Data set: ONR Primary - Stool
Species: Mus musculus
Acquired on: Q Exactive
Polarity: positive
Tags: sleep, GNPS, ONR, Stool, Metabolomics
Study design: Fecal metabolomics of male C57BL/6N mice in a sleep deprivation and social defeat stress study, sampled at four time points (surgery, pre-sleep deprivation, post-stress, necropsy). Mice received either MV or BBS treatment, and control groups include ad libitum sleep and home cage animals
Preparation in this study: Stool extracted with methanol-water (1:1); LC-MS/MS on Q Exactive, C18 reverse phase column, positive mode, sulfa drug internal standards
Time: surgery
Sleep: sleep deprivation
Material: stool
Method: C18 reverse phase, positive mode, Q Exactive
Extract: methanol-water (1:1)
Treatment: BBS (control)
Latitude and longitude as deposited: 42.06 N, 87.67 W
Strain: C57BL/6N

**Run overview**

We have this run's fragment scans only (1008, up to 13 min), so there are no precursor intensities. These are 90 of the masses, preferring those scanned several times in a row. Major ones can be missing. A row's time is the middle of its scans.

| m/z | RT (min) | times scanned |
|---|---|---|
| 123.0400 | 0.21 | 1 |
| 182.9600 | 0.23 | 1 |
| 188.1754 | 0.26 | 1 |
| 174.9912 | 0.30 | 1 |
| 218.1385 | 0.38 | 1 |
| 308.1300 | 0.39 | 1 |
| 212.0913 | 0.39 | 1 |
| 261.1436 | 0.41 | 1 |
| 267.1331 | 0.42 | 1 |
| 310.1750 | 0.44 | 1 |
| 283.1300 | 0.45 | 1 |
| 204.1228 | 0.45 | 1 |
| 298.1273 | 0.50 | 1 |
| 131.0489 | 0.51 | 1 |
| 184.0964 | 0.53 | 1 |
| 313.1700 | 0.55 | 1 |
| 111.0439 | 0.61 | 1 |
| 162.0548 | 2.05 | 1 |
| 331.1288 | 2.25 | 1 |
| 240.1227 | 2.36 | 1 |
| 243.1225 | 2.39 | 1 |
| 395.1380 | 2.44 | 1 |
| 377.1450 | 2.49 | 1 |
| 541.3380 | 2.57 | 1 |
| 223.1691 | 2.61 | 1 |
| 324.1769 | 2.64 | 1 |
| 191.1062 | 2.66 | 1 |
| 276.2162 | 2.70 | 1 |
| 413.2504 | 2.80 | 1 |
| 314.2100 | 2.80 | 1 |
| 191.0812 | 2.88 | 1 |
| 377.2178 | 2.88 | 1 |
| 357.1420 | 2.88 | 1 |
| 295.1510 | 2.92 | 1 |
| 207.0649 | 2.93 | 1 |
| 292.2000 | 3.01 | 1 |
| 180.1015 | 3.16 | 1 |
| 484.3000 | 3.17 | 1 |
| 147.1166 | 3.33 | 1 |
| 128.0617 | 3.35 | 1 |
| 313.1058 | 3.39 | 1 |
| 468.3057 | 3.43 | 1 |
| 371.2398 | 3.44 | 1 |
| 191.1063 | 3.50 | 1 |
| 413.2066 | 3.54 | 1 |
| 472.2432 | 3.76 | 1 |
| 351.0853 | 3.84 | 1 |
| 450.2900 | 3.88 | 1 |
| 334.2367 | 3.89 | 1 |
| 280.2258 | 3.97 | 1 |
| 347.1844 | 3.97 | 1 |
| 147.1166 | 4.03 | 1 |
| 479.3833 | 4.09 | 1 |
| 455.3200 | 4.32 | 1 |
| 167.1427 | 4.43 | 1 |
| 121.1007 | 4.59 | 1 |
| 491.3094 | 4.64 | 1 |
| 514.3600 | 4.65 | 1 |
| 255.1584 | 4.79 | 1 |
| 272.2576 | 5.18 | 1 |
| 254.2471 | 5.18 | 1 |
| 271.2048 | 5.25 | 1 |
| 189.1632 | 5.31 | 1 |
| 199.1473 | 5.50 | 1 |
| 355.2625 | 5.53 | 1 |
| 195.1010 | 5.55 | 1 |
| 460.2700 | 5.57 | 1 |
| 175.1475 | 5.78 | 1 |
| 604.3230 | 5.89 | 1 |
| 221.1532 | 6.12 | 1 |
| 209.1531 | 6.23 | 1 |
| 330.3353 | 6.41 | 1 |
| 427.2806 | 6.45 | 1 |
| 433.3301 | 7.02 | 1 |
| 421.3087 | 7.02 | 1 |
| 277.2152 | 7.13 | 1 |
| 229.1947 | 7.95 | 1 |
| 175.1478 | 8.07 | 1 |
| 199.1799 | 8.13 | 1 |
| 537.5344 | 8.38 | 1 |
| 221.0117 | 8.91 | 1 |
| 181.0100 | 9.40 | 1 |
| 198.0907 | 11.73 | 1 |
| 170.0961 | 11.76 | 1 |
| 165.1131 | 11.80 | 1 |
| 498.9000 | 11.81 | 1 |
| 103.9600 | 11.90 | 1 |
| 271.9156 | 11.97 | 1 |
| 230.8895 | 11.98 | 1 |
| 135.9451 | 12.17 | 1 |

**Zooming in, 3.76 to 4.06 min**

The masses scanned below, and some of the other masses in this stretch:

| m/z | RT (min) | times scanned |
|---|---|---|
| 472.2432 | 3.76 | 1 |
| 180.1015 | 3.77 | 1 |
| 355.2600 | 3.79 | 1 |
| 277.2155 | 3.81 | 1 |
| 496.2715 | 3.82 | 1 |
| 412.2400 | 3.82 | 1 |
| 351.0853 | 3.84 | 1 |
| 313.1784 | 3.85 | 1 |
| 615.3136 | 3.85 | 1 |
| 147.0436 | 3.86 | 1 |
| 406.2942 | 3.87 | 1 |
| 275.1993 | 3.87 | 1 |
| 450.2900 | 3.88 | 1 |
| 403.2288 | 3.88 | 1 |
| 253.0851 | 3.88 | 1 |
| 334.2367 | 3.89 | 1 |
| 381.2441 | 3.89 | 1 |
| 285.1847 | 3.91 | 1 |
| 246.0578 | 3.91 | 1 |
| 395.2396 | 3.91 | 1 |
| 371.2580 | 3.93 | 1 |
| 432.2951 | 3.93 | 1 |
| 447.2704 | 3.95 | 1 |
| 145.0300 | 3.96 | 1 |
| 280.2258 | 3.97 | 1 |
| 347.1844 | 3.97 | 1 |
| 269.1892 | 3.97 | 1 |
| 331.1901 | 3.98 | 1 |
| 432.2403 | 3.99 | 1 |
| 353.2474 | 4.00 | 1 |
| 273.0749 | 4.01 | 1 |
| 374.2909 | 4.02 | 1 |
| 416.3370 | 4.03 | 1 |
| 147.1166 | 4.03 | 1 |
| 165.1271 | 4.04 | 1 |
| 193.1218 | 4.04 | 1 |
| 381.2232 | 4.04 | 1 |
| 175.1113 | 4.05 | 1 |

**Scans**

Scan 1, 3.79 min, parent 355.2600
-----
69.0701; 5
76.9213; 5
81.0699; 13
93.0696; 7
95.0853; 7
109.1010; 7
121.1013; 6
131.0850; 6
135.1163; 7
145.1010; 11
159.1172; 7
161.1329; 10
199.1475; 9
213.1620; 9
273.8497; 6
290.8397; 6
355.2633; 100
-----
Composition C24H35O2+; not identified further. (p = 1.00). Likely class: Steroids and steroid derivatives.
Chance of each structure for C24H38O4 [M+H-2H2O]+:
- Apocholic acid, CC(CCC(=O)O)C1CCC2=C3CCC4CC(O)CCC4(C)C3CC(O)C21C 0.07
- 3a,7k-chenodeoxy-cholic-acid, CC(CCC(=O)O)C1CCC2C3C(=O)CC4CC(O)CCC4(C)C3CCC12C 0.04
- something else 0.89
Peaks:
- 355.2633 C24H35O2+ (precursor)
- 199.1475 C15H19+
- 161.1329 C12H17+
- 159.1172 C12H15+
- 145.1010 C11H13+
- 135.1163 C10H15+
- 131.0850 C10H11+
- 121.1013 C9H13+
- 109.1010 C8H13+
- 95.0853 C7H11+
- 93.0696 C7H9+
- 81.0699 C6H9+
- 69.0701 C5H9+

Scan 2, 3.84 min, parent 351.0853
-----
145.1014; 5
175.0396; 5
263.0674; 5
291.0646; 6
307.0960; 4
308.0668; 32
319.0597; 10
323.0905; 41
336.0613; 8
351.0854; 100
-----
Composition C20H15O6+; not identified further. (p = 0.99).
Peaks:
- 351.0854 C20H15O6+ (precursor)
- 336.0613 C19H12O6+•
- 323.0905 C19H15O5+
- 319.0597 C19H11O5+
- 308.0668 C18H12O5+•
- 307.0960 C19H15O4+
- 291.0646 C18H11O4+
- 175.0396 C10H7O3+

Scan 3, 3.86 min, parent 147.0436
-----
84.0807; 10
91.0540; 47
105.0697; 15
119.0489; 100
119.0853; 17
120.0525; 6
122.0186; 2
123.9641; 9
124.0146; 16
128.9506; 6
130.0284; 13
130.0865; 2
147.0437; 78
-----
Composition C9H7O2+; not identified further. (p = 1.00).
Peaks:
- 147.0437 C9H7O2+ (precursor)
- 119.0489 C8H7O+
- 91.0540 C7H7+

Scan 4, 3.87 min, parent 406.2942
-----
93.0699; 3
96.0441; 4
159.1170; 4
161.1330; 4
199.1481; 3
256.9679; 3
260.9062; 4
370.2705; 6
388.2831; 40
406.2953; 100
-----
Ion formula probably C24H40NO4+. (p = 0.88). Likely class: Steroids and steroid derivatives.
Chance of each structure for C24H39NO4 [M+H]+:
- CC12CCC3C(CCC4CC(=O)C(=CN(CCO)CCO)CC43C)C1CCC2O 0.26
- CC(CCC(=O)O)C1CCC2C3NC(=O)CC4CC(O)CCC4(C)C3CCC12C 0.14
- CC(CCC(=O)O)C1CCC2C3CCC4CC(O)CCC4(C)C3CC(=O)NC12C 0.14
- CC(CCC(=O)O)C1CCC2C3C(=NO)CC4CC(O)CCC4(C)C3CCC12C 0.09
- CC(CCC(=O)O)C1CCC2C1(C)CCC1C3(C)CCC(O)CC3CC(=O)C12N 0.04
- something else 0.33
Peaks:
- 406.2953 C24H40NO4+ (precursor)
- 388.2831 C24H38NO3+
- 199.1481 C15H19+
- 161.1330 C12H17+
- 159.1170 C12H15+
- 96.0441 C5H6NO+
- 93.0699 C7H9+

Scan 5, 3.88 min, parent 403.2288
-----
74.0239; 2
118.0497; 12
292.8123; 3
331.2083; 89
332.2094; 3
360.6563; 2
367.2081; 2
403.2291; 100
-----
Likely formula C18H36O8 ([M+Na]+, ion C18H36NaO8+). (p = 0.96). Likely class: Carboxylic acids and derivatives.
Peaks:
- 403.2291 C18H36NaO8+ (precursor)
- 331.2083 C15H32NaO6+

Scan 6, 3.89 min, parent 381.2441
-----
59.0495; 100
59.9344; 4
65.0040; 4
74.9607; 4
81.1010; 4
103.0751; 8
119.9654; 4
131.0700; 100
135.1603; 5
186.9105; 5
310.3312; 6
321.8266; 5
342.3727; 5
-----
Ranked ion formulas (unconfirmed): C22H37O3S+, score 0.10. Fragments with one fitting formula: 131.0700 C6H11O3+, 103.0751 C5H11O2+, 59.0495 C3H7O+.

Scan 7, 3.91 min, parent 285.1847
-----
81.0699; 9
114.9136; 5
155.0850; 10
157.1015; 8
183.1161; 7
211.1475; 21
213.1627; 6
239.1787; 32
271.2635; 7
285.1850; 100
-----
Composition C19H25O2+; not identified further. (p = 1.00).
Peaks:
- 285.1850 C19H25O2+ (precursor)
- 239.1787 C18H23+
- 213.1627 C16H21+
- 211.1475 C16H19+
- 183.1161 C14H15+
- 157.1015 C12H13+
- 155.0850 C12H11+
- 81.0699 C6H9+

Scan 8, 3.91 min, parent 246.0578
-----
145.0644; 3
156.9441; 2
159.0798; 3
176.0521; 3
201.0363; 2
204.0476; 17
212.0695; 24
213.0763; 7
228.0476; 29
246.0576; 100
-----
Likely formula C13H11NO2S ([M+H]+, ion C13H12NO2S+). (p = 0.94).
Peaks:
- 246.0576 C13H12NO2S+ (precursor)
- 228.0476 C13H10NOS+
- 212.0695 C13H10NO2+
- 204.0476 C11H10NOS+
- 201.0363 C12H9OS+
- 176.0521 C10H10NS+
- 159.0798 C11H11O+
- 145.0644 C10H9O+

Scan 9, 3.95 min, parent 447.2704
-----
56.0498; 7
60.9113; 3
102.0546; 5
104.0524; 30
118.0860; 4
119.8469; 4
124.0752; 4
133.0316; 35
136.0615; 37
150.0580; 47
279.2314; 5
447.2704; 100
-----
Ion formula probably C24H40NaO6+. This scan alone may not settle the call. Some main peaks are unassigned, so the spectrum may be mixed.

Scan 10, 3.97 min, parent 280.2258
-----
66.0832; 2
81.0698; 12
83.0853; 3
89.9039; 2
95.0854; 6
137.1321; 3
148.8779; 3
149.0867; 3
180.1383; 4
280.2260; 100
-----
Composition C17H30NO2+; not identified further. (p = 0.94).
Peaks:
- 280.2260 C17H30NO2+ (precursor)
- 180.1383 C11H18NO+
- 137.1321 C10H17+
- 95.0854 C7H11+
- 83.0853 C6H11+
- 81.0698 C6H9+

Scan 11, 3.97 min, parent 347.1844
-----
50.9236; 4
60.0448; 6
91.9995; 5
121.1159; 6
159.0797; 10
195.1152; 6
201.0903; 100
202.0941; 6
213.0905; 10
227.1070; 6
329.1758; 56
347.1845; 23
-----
Likely formula C20H26O5 ([M+H]+, ion C20H27O5+). (p = 0.93). Likely class: Prenol lipids. This scan alone may not settle the call.
Peaks:
- 347.1845 C20H27O5+ (precursor)
- 227.1070 C15H15O2+
- 213.0905 C14H13O2+
- 201.0903 C13H13O2+
- 159.0797 C11H11O+

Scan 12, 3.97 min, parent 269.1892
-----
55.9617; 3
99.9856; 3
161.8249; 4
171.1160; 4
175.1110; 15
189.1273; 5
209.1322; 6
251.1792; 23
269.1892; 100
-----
Composition C19H25O+; not identified further. (p = 0.97).
Peaks:
- 269.1892 C19H25O+ (precursor)
- 251.1792 C19H23+
- 209.1322 C16H17+
- 189.1273 C13H17O+
- 175.1110 C12H15O+
- 171.1160 C13H15+

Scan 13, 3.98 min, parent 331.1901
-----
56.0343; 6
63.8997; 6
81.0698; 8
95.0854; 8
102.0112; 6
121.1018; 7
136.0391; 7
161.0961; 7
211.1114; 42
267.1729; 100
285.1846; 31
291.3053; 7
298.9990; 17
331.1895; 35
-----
Likely formula C20H26O4 ([M+H]+, ion C20H27O4+). (p = 0.74).
Chance of each structure for C20H26O4 [M+H]+:
- 15-Hydroxy-7-oxodehydroabietic acid, CC(C)(O)c1ccc2c(c1)C(=O)CC1C(C)(C(=O)O)CCCC21C 0.15
- CC(C)c1ccc2c(c1)C(=O)CC1C(C)(C(=O)O)CCC(O)C21C 0.05
- something else 0.80
Peaks:
- 331.1895 C20H27O4+ (precursor)
- 285.1846 C19H25O2+
- 267.1729 C19H23O+
- 211.1114 C15H15O+
- 161.0961 C11H13O+
- 121.1018 C9H13+
- 95.0854 C7H11+
- 81.0698 C6H9+

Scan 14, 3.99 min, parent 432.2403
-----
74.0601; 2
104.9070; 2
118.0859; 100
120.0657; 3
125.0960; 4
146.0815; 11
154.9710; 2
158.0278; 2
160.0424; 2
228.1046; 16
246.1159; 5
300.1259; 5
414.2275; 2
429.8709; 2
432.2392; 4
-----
Level 4: C21H37NO6S | [M+H]+.
Peaks:
- 432.2392 C21H38NO6S+ (precursor)
- 300.1259 C14H22NO4S+
- 246.1159 C11H20NO3S+
- 228.1046 C11H18NO2S+
- 146.0815 C6H12NO3+
- 118.0859 C5H12NO2+

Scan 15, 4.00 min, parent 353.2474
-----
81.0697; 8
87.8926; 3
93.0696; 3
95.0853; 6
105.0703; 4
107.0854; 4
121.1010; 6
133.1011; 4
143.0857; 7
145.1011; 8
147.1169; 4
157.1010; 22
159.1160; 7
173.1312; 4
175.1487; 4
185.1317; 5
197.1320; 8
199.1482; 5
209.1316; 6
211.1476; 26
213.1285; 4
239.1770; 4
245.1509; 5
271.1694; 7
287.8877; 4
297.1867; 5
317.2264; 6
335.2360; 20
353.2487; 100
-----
Composition C24H33O2+; not identified further. (p = 0.99). Likely class: Steroids and steroid derivatives.
Peaks:
- 353.2487 C24H33O2+ (precursor)
- 335.2360 C24H31O+
- 317.2264 C24H29+
- 271.1694 C18H23O2+
- 211.1476 C16H19+
- 209.1316 C16H17+
- 199.1482 C15H19+
- 197.1320 C15H17+
- 185.1317 C14H17+
- 175.1487 C13H19+
- 173.1312 C13H17+
- 159.1160 C12H15+
- 157.1010 C12H13+
- 147.1169 C11H15+
- 145.1011 C11H13+
- 143.0857 C11H11+
- 133.1011 C10H13+
- 121.1010 C9H13+
- 107.0854 C8H11+
- 105.0703 C8H9+
- 95.0853 C7H11+
- 93.0696 C7H9+
- 81.0697 C6H9+

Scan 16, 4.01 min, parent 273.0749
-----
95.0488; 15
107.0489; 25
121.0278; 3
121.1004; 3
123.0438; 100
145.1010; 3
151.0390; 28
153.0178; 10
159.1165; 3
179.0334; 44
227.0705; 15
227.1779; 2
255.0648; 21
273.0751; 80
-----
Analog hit: Dihydrodaidzein | O=C1c2ccc(O)cc2OCC1c1ccc(O)cc1 | [M+H]+ | delta +15.9949 | +O. So [M+H]+ of C15H12O5. Most simply an extra oxygen (hydroxylated or oxidized form), position undetermined. The scaffold is a hypothesis.
Peaks:
- 273.0751 C15H13O5+ (precursor)
- 255.0648 C15H11O4+
- 227.0705 C14H11O3+
- 179.0334 C9H7O4+
- 153.0178 C7H5O4+
- 151.0390 C8H7O3+
- 123.0438 C7H7O2+
- 121.0278 C7H5O2+
- 107.0489 C7H7O+
- 95.0488 C6H7O+

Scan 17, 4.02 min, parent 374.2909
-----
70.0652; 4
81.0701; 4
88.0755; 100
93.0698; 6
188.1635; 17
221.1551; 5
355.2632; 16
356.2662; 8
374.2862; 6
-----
Ion formula probably C20H40NO5+. This scan alone may not settle the call. (p = 0.64).
Peaks:
- 374.2862 C20H40NO5+ (precursor)
- 188.1635 C10H22NO2+
- 93.0698 C7H9+
- 88.0755 C4H10NO+
- 81.0701 C6H9+
- 70.0652 C4H8N+

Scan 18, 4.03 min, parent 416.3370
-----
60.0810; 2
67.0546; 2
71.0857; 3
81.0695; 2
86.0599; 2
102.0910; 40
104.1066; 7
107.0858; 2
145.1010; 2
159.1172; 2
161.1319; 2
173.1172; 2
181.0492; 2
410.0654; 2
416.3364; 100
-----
Ion formula probably C23H46NO5+. This scan alone may not settle the call. (p = 0.78).
Peaks:
- 416.3364 C23H46NO5+ (precursor)
- 173.1172 C9H17O3+
- 161.1319 C12H17+
- 159.1172 C12H15+
- 145.1010 C11H13+
- 107.0858 C8H11+
- 104.1066 C5H14NO+
- 102.0910 C5H12NO+
- 86.0599 C4H8NO+
- 81.0695 C6H9+
- 71.0857 C5H11+
- 67.0546 C5H7+
- 60.0810 C3H10N+

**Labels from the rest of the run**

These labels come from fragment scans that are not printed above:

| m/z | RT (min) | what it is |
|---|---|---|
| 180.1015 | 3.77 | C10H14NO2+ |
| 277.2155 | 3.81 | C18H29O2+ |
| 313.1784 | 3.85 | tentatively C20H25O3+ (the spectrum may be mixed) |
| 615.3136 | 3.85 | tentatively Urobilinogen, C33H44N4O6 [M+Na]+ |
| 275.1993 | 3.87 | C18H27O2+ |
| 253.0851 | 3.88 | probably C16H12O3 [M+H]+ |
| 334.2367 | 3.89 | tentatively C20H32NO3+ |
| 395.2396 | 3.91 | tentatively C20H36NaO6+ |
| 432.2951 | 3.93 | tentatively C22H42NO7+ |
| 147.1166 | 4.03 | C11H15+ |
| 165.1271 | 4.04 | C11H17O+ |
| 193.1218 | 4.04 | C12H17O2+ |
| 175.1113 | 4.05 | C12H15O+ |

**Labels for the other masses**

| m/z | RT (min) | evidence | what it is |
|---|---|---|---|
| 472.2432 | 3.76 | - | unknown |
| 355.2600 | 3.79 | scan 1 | C24H35O2+ |
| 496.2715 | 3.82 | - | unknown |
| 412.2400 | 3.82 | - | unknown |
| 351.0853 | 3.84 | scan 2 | C20H15O6+ |
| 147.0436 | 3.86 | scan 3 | C9H7O2+ |
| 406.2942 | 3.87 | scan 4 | tentatively C24H40NO4+ |
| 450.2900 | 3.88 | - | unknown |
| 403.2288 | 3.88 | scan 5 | probably C18H36O8 [M+Na]+ |
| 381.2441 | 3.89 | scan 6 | unknown |
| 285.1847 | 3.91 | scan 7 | C19H25O2+ |
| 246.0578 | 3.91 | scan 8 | probably C13H11NO2S [M+H]+ |
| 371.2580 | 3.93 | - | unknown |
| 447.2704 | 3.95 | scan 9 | tentatively C24H40NaO6+ (the spectrum may be mixed) |
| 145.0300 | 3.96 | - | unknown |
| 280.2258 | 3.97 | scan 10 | C17H30NO2+ |
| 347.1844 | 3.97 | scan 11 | probably C20H26O5 [M+H]+ |
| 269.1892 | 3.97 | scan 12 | C19H25O+ |
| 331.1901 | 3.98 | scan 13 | probably C20H26O4 [M+H]+ |
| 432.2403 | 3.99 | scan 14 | probably C21H37NO6S [M+H]+ |
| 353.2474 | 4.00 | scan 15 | C24H33O2+ |
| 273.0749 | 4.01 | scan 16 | probably C15H12O5 [M+H]+ |
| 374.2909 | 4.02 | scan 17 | tentatively C20H40NO5+ |
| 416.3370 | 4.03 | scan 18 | tentatively C23H46NO5+ |
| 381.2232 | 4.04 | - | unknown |